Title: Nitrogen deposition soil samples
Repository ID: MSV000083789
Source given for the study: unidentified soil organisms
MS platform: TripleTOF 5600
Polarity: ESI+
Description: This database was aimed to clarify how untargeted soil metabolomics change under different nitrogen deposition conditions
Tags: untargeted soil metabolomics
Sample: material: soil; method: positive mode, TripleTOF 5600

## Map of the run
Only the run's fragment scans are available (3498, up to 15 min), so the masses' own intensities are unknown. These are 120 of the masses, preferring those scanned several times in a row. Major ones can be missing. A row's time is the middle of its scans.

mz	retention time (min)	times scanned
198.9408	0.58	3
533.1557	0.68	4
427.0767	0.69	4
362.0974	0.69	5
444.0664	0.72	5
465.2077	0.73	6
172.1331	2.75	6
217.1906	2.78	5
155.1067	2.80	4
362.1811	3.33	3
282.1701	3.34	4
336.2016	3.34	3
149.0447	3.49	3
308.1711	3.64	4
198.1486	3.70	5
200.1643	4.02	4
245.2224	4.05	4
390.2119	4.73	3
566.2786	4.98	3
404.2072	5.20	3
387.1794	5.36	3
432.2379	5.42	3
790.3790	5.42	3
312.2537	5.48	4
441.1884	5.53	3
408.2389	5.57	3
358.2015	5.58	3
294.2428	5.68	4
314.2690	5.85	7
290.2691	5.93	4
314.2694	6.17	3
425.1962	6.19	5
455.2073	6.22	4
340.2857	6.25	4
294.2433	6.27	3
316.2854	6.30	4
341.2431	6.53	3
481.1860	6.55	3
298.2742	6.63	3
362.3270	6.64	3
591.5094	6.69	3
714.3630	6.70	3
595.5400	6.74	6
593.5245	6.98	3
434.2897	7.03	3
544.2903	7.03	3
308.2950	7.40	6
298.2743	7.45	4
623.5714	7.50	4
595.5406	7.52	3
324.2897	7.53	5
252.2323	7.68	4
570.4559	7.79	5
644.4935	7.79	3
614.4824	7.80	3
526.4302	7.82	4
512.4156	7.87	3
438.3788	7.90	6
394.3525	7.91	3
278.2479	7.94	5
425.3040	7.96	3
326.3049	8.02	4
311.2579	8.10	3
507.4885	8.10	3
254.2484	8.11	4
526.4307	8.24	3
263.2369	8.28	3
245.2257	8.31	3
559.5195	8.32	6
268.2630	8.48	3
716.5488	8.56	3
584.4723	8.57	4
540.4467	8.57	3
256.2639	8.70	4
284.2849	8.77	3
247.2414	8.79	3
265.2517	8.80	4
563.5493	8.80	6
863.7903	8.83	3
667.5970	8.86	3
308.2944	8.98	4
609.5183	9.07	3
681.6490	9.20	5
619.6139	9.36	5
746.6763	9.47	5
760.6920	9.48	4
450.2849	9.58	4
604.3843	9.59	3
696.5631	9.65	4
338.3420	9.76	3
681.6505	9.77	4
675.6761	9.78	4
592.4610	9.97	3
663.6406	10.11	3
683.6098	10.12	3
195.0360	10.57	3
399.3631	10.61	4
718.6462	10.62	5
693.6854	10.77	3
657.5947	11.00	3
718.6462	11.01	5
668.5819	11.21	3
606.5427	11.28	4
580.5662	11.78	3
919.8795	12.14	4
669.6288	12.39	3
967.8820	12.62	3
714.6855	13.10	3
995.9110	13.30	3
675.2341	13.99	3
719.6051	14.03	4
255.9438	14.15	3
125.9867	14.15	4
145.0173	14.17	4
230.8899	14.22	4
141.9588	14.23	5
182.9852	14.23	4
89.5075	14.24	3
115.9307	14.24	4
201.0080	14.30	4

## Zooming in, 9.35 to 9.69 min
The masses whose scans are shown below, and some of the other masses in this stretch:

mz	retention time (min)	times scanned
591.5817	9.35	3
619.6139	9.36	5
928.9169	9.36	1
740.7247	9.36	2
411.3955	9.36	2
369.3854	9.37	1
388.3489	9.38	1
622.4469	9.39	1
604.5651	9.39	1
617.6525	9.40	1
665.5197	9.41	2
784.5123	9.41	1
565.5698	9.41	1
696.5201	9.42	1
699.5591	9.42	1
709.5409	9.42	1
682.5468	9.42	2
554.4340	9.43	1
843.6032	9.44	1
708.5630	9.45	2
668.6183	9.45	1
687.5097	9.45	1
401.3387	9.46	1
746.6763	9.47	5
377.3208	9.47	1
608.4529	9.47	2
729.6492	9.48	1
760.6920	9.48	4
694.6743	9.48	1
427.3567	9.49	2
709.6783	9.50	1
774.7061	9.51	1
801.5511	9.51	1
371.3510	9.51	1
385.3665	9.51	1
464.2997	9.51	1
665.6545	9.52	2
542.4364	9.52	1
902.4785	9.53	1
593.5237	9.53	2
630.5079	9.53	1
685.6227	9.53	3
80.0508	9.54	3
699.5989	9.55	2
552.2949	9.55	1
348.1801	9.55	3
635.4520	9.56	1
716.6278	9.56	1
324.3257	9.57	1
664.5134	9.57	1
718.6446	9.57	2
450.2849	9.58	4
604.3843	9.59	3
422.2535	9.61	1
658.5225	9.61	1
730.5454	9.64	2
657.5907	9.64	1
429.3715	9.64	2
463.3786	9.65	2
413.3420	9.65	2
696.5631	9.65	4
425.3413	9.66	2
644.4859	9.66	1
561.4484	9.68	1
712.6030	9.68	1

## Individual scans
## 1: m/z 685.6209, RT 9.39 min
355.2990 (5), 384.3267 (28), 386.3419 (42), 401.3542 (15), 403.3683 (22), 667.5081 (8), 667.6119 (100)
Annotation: Likely formula C44H80N2O3 ([M+H]+, ion C44H81N2O3+). Confidence 0.87.
Annotated peaks: 384.3267 C26H42NO+; 386.3419 C26H44NO+; 401.3542 C26H45N2O+; 403.3683 C26H47N2O+; 667.6119 C44H79N2O2+
Candidates for C44H80N2O3 [M+H]+, with the chance of each: 23% CCCCCCCCCCCCCCCCCC(=O)NCc1cccc(CNC(=O)CCCCCCCCCCC(O)CCCCCC)c1; 3% CCCCCCCCCCCCCCCCCC(=O)NCc1cccc(CNC(=O)CCCCCCCCCCCCCCCCCO)c1 (in silico); 74% none of these

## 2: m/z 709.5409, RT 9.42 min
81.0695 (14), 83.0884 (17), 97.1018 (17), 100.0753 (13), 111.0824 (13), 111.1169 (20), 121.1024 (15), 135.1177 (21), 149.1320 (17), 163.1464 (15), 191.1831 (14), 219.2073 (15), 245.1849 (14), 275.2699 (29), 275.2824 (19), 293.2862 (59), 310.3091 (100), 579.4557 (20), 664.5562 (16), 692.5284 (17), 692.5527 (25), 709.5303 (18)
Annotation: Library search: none. Formula: undetermined. Low-mass fragments fit 135.1177 C10H15+, 121.1024 C9H13+, 111.1169 C8H15+, 97.1018 C7H13+.

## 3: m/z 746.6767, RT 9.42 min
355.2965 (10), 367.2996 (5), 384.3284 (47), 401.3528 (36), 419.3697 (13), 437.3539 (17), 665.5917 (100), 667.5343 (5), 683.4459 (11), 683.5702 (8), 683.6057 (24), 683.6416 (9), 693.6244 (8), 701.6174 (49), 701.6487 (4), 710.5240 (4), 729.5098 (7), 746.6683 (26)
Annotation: Ion formula probably C46H88N3O4+. Another ion of the same compound would help confirm this. Confidence 0.70.
Annotated peaks: 384.3284 C26H42NO+; 401.3528 C26H45N2O+; 683.6057 C44H79N2O3+; 693.6244 C46H81N2O2+; 701.6174 C44H81N2O4+

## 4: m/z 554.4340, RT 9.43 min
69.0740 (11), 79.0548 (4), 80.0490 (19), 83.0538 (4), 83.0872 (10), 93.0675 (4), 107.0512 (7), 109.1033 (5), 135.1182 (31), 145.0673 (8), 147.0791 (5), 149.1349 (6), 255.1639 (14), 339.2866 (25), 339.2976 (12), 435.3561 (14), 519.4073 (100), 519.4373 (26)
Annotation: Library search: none. Formula: undetermined. Low-mass fragments fit 135.1182 C10H15+, 83.0872 C6H11+.

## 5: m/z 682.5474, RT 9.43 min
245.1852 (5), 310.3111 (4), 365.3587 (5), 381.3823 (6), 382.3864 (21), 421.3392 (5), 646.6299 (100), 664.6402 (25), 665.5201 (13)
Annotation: Ion formula probably C37H72N5O6+. Another ion of the same compound would help confirm this. Some main peaks are unassigned, so the spectrum may be mixed.

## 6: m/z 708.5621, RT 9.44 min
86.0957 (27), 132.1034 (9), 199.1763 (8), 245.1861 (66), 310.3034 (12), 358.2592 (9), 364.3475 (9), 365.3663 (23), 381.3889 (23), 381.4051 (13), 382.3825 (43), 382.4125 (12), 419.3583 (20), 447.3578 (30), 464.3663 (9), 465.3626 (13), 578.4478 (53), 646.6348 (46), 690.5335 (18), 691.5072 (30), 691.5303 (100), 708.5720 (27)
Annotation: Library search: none. Formula: undetermined. Low-mass fragments fit 132.1034 C6H14NO2+, 86.0957 C5H12N+.

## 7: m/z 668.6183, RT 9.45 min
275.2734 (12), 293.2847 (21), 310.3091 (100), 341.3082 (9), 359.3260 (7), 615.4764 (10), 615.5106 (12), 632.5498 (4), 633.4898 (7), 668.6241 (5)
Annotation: Composition C41H82NO5+; not identified further. Confidence 0.98.
Annotated peaks: 275.2734 C20H35+; 293.2847 C20H37O+; 310.3091 C20H40NO+; 668.6241 precursor

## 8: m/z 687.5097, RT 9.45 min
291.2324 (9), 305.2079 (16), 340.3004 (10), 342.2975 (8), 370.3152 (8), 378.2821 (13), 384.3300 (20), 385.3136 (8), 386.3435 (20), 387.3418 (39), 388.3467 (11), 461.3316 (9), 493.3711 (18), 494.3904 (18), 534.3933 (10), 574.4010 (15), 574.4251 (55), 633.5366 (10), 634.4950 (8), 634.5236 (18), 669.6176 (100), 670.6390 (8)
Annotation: Likely formula C37H68N4O6 ([M+Na]+, ion C37H68N4NaO6+). Another ion of the same compound would help confirm this. Confidence 0.75.
Annotated peaks: 342.2975 C20H40NO3+; 378.2821 C19H40NO6+; 384.3300 C26H42NO+; 494.3904 C26H53N3NaO4+

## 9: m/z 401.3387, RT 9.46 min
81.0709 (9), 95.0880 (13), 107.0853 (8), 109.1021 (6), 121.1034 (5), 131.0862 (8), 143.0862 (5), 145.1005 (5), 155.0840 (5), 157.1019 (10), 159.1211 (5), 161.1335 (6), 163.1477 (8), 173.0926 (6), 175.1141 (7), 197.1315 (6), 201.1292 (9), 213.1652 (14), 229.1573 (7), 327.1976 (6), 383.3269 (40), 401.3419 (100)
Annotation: Ion formula probably C27H45O2+. Confidence 0.86. Likely class: Steroids and steroid derivatives.
Annotated peaks: 81.0709 C6H9+; 107.0853 C8H11+; 109.1021 C8H13+; 131.0862 C10H11+; 143.0862 C11H11+; 145.1005 C11H13+; 157.1019 C12H13+; 161.1335 C12H17+; 163.1477 C12H19+; 197.1315 C15H17+; 201.1292 C14H17O+; 213.1652 C16H21+; 229.1573 C16H21O+; 401.3419 precursor
Candidates for C27H44O2 [M+H]+, with the chance of each: 21% alfacalcidol, C=C1C(=CC=C2CCCC3(C)C2CCC3C(C)CCCC(C)C)CC(O)CC1O; 10% 7-Oxocholesterol, CC(C)CCCC(C)C1CCC2C3C(=O)C=C4CC(O)CCC4(C)C3CCC12C; 5% CC(C)CCCC(C)C1CCC2C3C(=O)C=C4CCCC(O)C4(C)C3CCC12C; 64% none of these

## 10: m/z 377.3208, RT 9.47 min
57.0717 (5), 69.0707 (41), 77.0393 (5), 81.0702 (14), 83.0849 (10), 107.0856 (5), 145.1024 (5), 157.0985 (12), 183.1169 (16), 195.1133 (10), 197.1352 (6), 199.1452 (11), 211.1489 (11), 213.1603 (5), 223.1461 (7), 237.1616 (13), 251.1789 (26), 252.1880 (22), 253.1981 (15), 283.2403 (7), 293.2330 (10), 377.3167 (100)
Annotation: Composition C28H41+; not identified further. Confidence 0.98.
Annotated peaks: 69.0707 C5H9+; 77.0393 C6H5+; 81.0702 C6H9+; 83.0849 C6H11+; 107.0856 C8H11+; 145.1024 C11H13+; 183.1169 C14H15+; 211.1489 C16H19+; 251.1789 C19H23+; 283.2403 C21H31+; 377.3167 precursor

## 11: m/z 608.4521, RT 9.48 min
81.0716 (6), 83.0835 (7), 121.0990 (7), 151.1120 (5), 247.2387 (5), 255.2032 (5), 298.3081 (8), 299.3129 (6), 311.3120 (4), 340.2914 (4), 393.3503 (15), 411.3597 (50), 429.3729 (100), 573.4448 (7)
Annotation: Ion formula probably C35H62NO7+. Confidence 0.89.
Annotated peaks: 151.1120 C10H15O+; 298.3081 C19H40NO+; 411.3597 C29H47O+; 429.3729 C29H49O2+

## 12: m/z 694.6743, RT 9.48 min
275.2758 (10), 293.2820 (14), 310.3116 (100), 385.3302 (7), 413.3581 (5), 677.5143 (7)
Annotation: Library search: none. Candidate ion formulas, none certain: C44H88NO4+, score 0.55. If C44H88NO4+: fragment formulas: 385.3302 C23H45O4+, 310.3116 C20H40NO+, 293.2820 C20H37O+, 275.2758 C20H35+.

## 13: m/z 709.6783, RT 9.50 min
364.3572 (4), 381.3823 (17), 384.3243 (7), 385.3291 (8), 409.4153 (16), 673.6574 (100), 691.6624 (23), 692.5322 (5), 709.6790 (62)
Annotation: Likely formula C44H88N2O4 ([M+H]+, ion C44H89N2O4+). Confidence 0.89. Likely class: Fatty Acyls.
Annotated peaks: 364.3572 C24H46NO+; 381.3823 C24H49N2O+; 385.3291 C23H45O4+; 409.4153 C26H53N2O+; 673.6574 C44H85N2O2+; 709.6790 precursor
Candidates for C44H88N2O4 [M+H]+, with the chance of each: 13% CCCCCCC(O)CCCCCCCCCCC(=O)NCCCCCCCCNC(=O)CCCCCCCCCCC(O)CCCCCC (in silico); 4% 2-hydroxy-N-[4-(2-hydroxyicosanoylamino)butyl]icosanamide, CCCCCCCCCCCCCCCCCCC(O)C(=O)NCCCCNC(=O)C(O)CCCCCCCCCCCCCCCCCC; 3% CCCCCCCCC(O)CCCCCCCCCCC(=O)NCCCCCCNC(=O)CCCCCCCCCCC(O)CCCCCC (in silico); 80% none of these

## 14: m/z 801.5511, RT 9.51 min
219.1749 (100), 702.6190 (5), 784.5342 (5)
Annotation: Tentatively Irganox 3114, CC(C)(C)c1cc(Cn2c(=O)n(Cc3cc(C(C)(C)C)c(O)c(C(C)(C)C)c3)c(=O)n(Cc3cc(C(C)(C)C)c(O)c(C(C)(C)C)c3)c2=O)cc(C(C)(C)C)c1O (C48H69N3O6, [M+NH4]+). Confidence 0.63.
Annotated peaks: 219.1749 C15H23O+; 784.5342 C48H70N3O6+
Candidates for C48H69N3O6 [M+NH4]+, with the chance of each: 63% Irganox 3114, CC(C)(C)c1cc(Cn2c(=O)n(Cc3cc(C(C)(C)C)c(O)c(C(C)(C)C)c3)c(=O)n(Cc3cc(C(C)(C)C)c(O)c(C(C)(C)C)c3)c2=O)cc(C(C)(C)C)c1O; 37% none of these

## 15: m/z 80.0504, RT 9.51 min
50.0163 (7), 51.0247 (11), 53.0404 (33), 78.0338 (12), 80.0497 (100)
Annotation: Composition C5H6N+; not identified further.

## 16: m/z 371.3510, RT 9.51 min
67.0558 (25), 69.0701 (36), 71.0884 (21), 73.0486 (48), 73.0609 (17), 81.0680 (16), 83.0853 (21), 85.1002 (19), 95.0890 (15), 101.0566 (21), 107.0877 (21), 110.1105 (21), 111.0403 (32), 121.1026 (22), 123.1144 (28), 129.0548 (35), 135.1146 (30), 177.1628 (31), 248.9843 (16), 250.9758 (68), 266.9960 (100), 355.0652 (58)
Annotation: Ion formula probably C23H47O3+.

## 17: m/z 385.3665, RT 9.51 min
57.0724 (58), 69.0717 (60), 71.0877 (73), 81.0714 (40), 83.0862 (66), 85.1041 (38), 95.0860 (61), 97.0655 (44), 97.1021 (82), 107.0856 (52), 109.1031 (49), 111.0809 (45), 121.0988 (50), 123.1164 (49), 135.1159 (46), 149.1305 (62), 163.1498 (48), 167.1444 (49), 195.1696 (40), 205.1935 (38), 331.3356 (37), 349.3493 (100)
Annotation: Likely formula C24H48O3 ([M+H]+, ion C24H49O3+). Confidence 0.96.
Annotated peaks: 81.0714 C6H9+; 83.0862 C6H11+; 95.0860 C7H11+; 97.0655 C6H9O+; 97.1021 C7H13+; 107.0856 C8H11+; 111.0809 C7H11O+; 123.1164 C9H15+; 135.1159 C10H15+; 163.1498 C12H19+; 167.1444 C11H19O+; 205.1935 C15H25+; 331.3356 C24H43+; 349.3493 C24H45O+

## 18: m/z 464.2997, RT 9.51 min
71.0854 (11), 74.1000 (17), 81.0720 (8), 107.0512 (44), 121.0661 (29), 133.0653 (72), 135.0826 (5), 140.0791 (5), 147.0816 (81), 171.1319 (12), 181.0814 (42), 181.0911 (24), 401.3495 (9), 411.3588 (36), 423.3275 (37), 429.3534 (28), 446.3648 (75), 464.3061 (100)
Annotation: Ion formula probably C26H42NO6+.

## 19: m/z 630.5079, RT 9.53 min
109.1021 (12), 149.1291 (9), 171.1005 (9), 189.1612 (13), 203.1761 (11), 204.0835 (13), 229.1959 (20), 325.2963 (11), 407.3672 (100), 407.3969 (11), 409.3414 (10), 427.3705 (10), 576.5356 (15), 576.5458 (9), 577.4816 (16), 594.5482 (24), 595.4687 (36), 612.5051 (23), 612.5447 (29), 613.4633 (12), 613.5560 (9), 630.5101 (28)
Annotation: Ion formula probably C39H68NO5+. Confidence 0.73.
Annotated peaks: 109.1021 C8H13+; 171.1005 C9H15O3+; 229.1959 C17H25+; 407.3672 C30H47+; 577.4816 C36H65O5+; 595.4687 C39H63O4+; 612.5051 C39H66NO4+; 630.5101 precursor

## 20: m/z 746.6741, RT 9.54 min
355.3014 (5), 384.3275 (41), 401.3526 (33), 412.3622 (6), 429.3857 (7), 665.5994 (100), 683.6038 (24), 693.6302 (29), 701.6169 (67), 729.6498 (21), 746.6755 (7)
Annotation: Ion formula probably C46H88N3O4+. Another ion of the same compound would help confirm this. Confidence 0.57.
Annotated peaks: 355.3014 C25H39O+; 384.3275 C26H42NO+; 401.3526 C26H45N2O+; 429.3857 C28H49N2O+; 665.5994 C44H77N2O2+; 683.6038 C44H79N2O3+; 693.6302 C46H81N2O2+; 701.6169 C44H81N2O4+; 729.6498 C46H85N2O4+; 746.6755 precursor

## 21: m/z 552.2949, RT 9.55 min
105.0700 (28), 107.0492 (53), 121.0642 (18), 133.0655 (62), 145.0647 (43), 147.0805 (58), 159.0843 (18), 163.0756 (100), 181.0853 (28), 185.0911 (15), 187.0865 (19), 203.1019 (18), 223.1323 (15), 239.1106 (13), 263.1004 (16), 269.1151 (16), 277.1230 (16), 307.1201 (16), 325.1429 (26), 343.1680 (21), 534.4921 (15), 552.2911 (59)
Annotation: Ion formula probably C32H42NO7+. Confidence 0.80.
Annotated peaks: 105.0700 C8H9+; 107.0492 C7H7O+; 121.0642 C8H9O+; 133.0655 C9H9O+; 145.0647 C10H9O+; 147.0805 C10H11O+; 163.0756 C10H11O2+; 181.0853 C10H13O3+; 223.1323 C13H19O3+; 239.1106 C9H19O7+; 269.1151 C17H17O3+; 277.1230 C19H17O2+; 307.1201 C16H19O6+; 325.1429 C20H21O4+; 343.1680 C24H23O2+; 552.2911 precursor

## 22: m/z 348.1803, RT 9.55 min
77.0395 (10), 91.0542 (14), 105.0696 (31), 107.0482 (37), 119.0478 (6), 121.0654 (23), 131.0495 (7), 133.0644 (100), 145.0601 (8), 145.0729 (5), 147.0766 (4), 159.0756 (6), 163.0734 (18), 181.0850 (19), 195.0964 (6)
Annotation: Likely formula C19H22O5 ([M+NH4]+, ion C19H26NO5+). Confidence 0.74.
Annotated peaks: 77.0395 C6H5+; 91.0542 C7H7+; 105.0696 C8H9+; 107.0482 C7H7O+; 119.0478 C8H7O+; 121.0654 C8H9O+; 131.0495 C9H7O+; 133.0644 C9H9O+; 181.0850 C10H13O3+
Candidates for C19H22O5 [M+NH4]+, with the chance of each: 13% OCC(O)COc1ccc(Cc2ccc(OCC3CO3)cc2)cc1; 6% OCC(O)COc1ccccc1Cc1ccccc1OCC1CO1; 5% OCC(O)COc1ccccc1Cc1ccc(OCC2CO2)cc1; 76% none of these

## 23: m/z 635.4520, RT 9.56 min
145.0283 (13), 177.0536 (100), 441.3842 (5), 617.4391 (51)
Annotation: Tentatively COc1cc(C=CC(=O)OCCCCCCCCCCCCCCCCCCCCCCCC(=O)OCC(O)CO)ccc1O or a related isomer (C37H62O8, [M+H]+). Confidence 0.51.
Annotated peaks: 145.0283 C9H5O2+; 177.0536 C10H9O3+; 617.4391 C37H61O7+
Candidates for C37H62O8 [M+H]+, with the chance of each: 36% COc1cc(C=CC(=O)OCCCCCCCCCCCCCCCCCCCCCCCC(=O)OCC(O)CO)ccc1O; 4% COc1cc(C=CC(=O)OCC(O)COC(=O)CCCCCCCCCCCCCCCCCCCCCCCO)ccc1O (in silico); 60% none of these

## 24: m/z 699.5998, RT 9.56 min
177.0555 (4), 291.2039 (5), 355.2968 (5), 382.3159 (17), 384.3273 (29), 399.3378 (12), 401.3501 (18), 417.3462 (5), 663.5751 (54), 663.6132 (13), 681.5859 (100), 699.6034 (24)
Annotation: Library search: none. Formula: undetermined. Neutral losses: H2O to 681.5859, 2 H2O to 663.5751.

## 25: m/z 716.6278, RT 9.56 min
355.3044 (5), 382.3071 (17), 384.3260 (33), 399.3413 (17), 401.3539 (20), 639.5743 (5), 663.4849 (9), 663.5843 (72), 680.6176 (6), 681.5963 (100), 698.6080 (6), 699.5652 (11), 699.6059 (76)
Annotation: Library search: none. Formula: undetermined. Neutral losses: NH3 to 699.6059, H2O + NH3 to 681.5963.

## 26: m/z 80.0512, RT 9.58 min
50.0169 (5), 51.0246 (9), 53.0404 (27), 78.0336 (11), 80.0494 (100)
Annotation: Composition C5H6N+; not identified further.

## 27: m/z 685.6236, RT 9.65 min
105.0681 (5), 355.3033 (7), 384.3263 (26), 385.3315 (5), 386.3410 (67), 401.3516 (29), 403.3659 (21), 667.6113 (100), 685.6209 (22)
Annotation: Likely formula C44H80N2O3 ([M+H]+, ion C44H81N2O3+). Confidence 0.88. Likely class: Fatty Acyls.
Annotated peaks: 355.3033 C25H39O+; 384.3263 C26H42NO+; 386.3410 C26H44NO+; 401.3516 C26H45N2O+; 403.3659 C26H47N2O+; 667.6113 C44H79N2O2+; 685.6209 precursor
Candidates for C44H80N2O3 [M+H]+, with the chance of each: 23% CCCCCCCCCCCCCCCCCC(=O)NCc1cccc(CNC(=O)CCCCCCCCCCC(O)CCCCCC)c1; 3% CCCCCCCCCCCCCCCCCC(=O)NCc1cccc(CNC(=O)CCCCCCCCCCCCCCCCCO)c1 (in silico); 74% none of these

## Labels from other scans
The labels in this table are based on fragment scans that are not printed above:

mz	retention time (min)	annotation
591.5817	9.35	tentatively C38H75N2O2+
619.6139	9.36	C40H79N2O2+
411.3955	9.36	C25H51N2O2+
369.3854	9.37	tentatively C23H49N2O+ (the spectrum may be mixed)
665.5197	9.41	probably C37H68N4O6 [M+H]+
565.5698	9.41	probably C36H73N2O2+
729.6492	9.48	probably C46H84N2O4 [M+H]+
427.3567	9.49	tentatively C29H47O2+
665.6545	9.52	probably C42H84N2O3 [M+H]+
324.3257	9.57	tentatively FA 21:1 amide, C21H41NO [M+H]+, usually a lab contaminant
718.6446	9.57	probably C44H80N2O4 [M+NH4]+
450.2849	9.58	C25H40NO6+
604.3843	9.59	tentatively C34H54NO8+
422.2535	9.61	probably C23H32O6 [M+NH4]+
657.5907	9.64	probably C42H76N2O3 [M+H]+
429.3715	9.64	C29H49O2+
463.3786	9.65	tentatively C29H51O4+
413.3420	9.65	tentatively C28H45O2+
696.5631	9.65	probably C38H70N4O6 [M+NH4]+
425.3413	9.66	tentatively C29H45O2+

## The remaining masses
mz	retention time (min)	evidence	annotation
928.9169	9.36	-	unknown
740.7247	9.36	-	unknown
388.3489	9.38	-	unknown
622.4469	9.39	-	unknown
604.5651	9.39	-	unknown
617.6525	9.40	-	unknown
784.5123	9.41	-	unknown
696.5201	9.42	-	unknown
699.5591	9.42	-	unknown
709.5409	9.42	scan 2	unknown
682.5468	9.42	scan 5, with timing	probably [M+NH4]+ of the molecule that gives 665.5197 (C37H68N4O6)
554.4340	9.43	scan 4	unknown
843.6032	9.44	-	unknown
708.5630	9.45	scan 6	unknown
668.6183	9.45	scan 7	C41H82NO5+
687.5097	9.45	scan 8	probably C37H68N4O6 [M+Na]+
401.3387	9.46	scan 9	tentatively C27H45O2+
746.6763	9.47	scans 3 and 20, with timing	probably [M+NH4]+ of the molecule that gives 729.6492 (C46H84N2O4)
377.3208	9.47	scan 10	C28H41+
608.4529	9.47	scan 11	tentatively C35H62NO7+
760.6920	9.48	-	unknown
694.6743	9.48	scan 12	unknown
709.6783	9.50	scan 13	probably C44H88N2O4 [M+H]+
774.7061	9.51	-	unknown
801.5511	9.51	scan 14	tentatively Irganox 3114, C48H69N3O6 [M+NH4]+, usually a lab contaminant
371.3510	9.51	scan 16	tentatively C23H47O3+
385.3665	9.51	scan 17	probably C24H48O3 [M+H]+
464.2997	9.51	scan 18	tentatively C26H42NO6+
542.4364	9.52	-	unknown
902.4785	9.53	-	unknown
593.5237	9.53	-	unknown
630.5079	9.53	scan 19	tentatively C39H68NO5+
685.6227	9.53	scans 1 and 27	probably C44H80N2O3 [M+H]+
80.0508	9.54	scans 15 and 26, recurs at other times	probably C5H6N+ (perhaps background, or a peak's tail)
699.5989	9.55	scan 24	unknown
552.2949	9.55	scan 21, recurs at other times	tentatively C32H42NO7+ (perhaps background, or a peak's tail)
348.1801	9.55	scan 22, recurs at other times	probably C19H22O5 [M+NH4]+ (perhaps background, or a peak's tail)
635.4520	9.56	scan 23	tentatively COc1cc(C=CC(=O)OCCCCCCCCCCCCCCCCCCCCCCCC(=O)OCC(O)CO)ccc1O or an isomer, C37H62O8 [M+H]+
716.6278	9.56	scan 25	unknown
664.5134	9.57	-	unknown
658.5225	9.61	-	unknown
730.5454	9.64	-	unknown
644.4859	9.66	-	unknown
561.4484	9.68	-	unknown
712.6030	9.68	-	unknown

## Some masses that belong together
- At 9.41 min, 2 masses probably come from one molecule, C37H68N4O6: 665.5197 [M+H]+ and 682.5468 [M+NH4]+.
- At 9.48 min, 2 masses probably come from one molecule, C46H84N2O4: 729.6492 [M+H]+ and 746.6763 [M+NH4]+.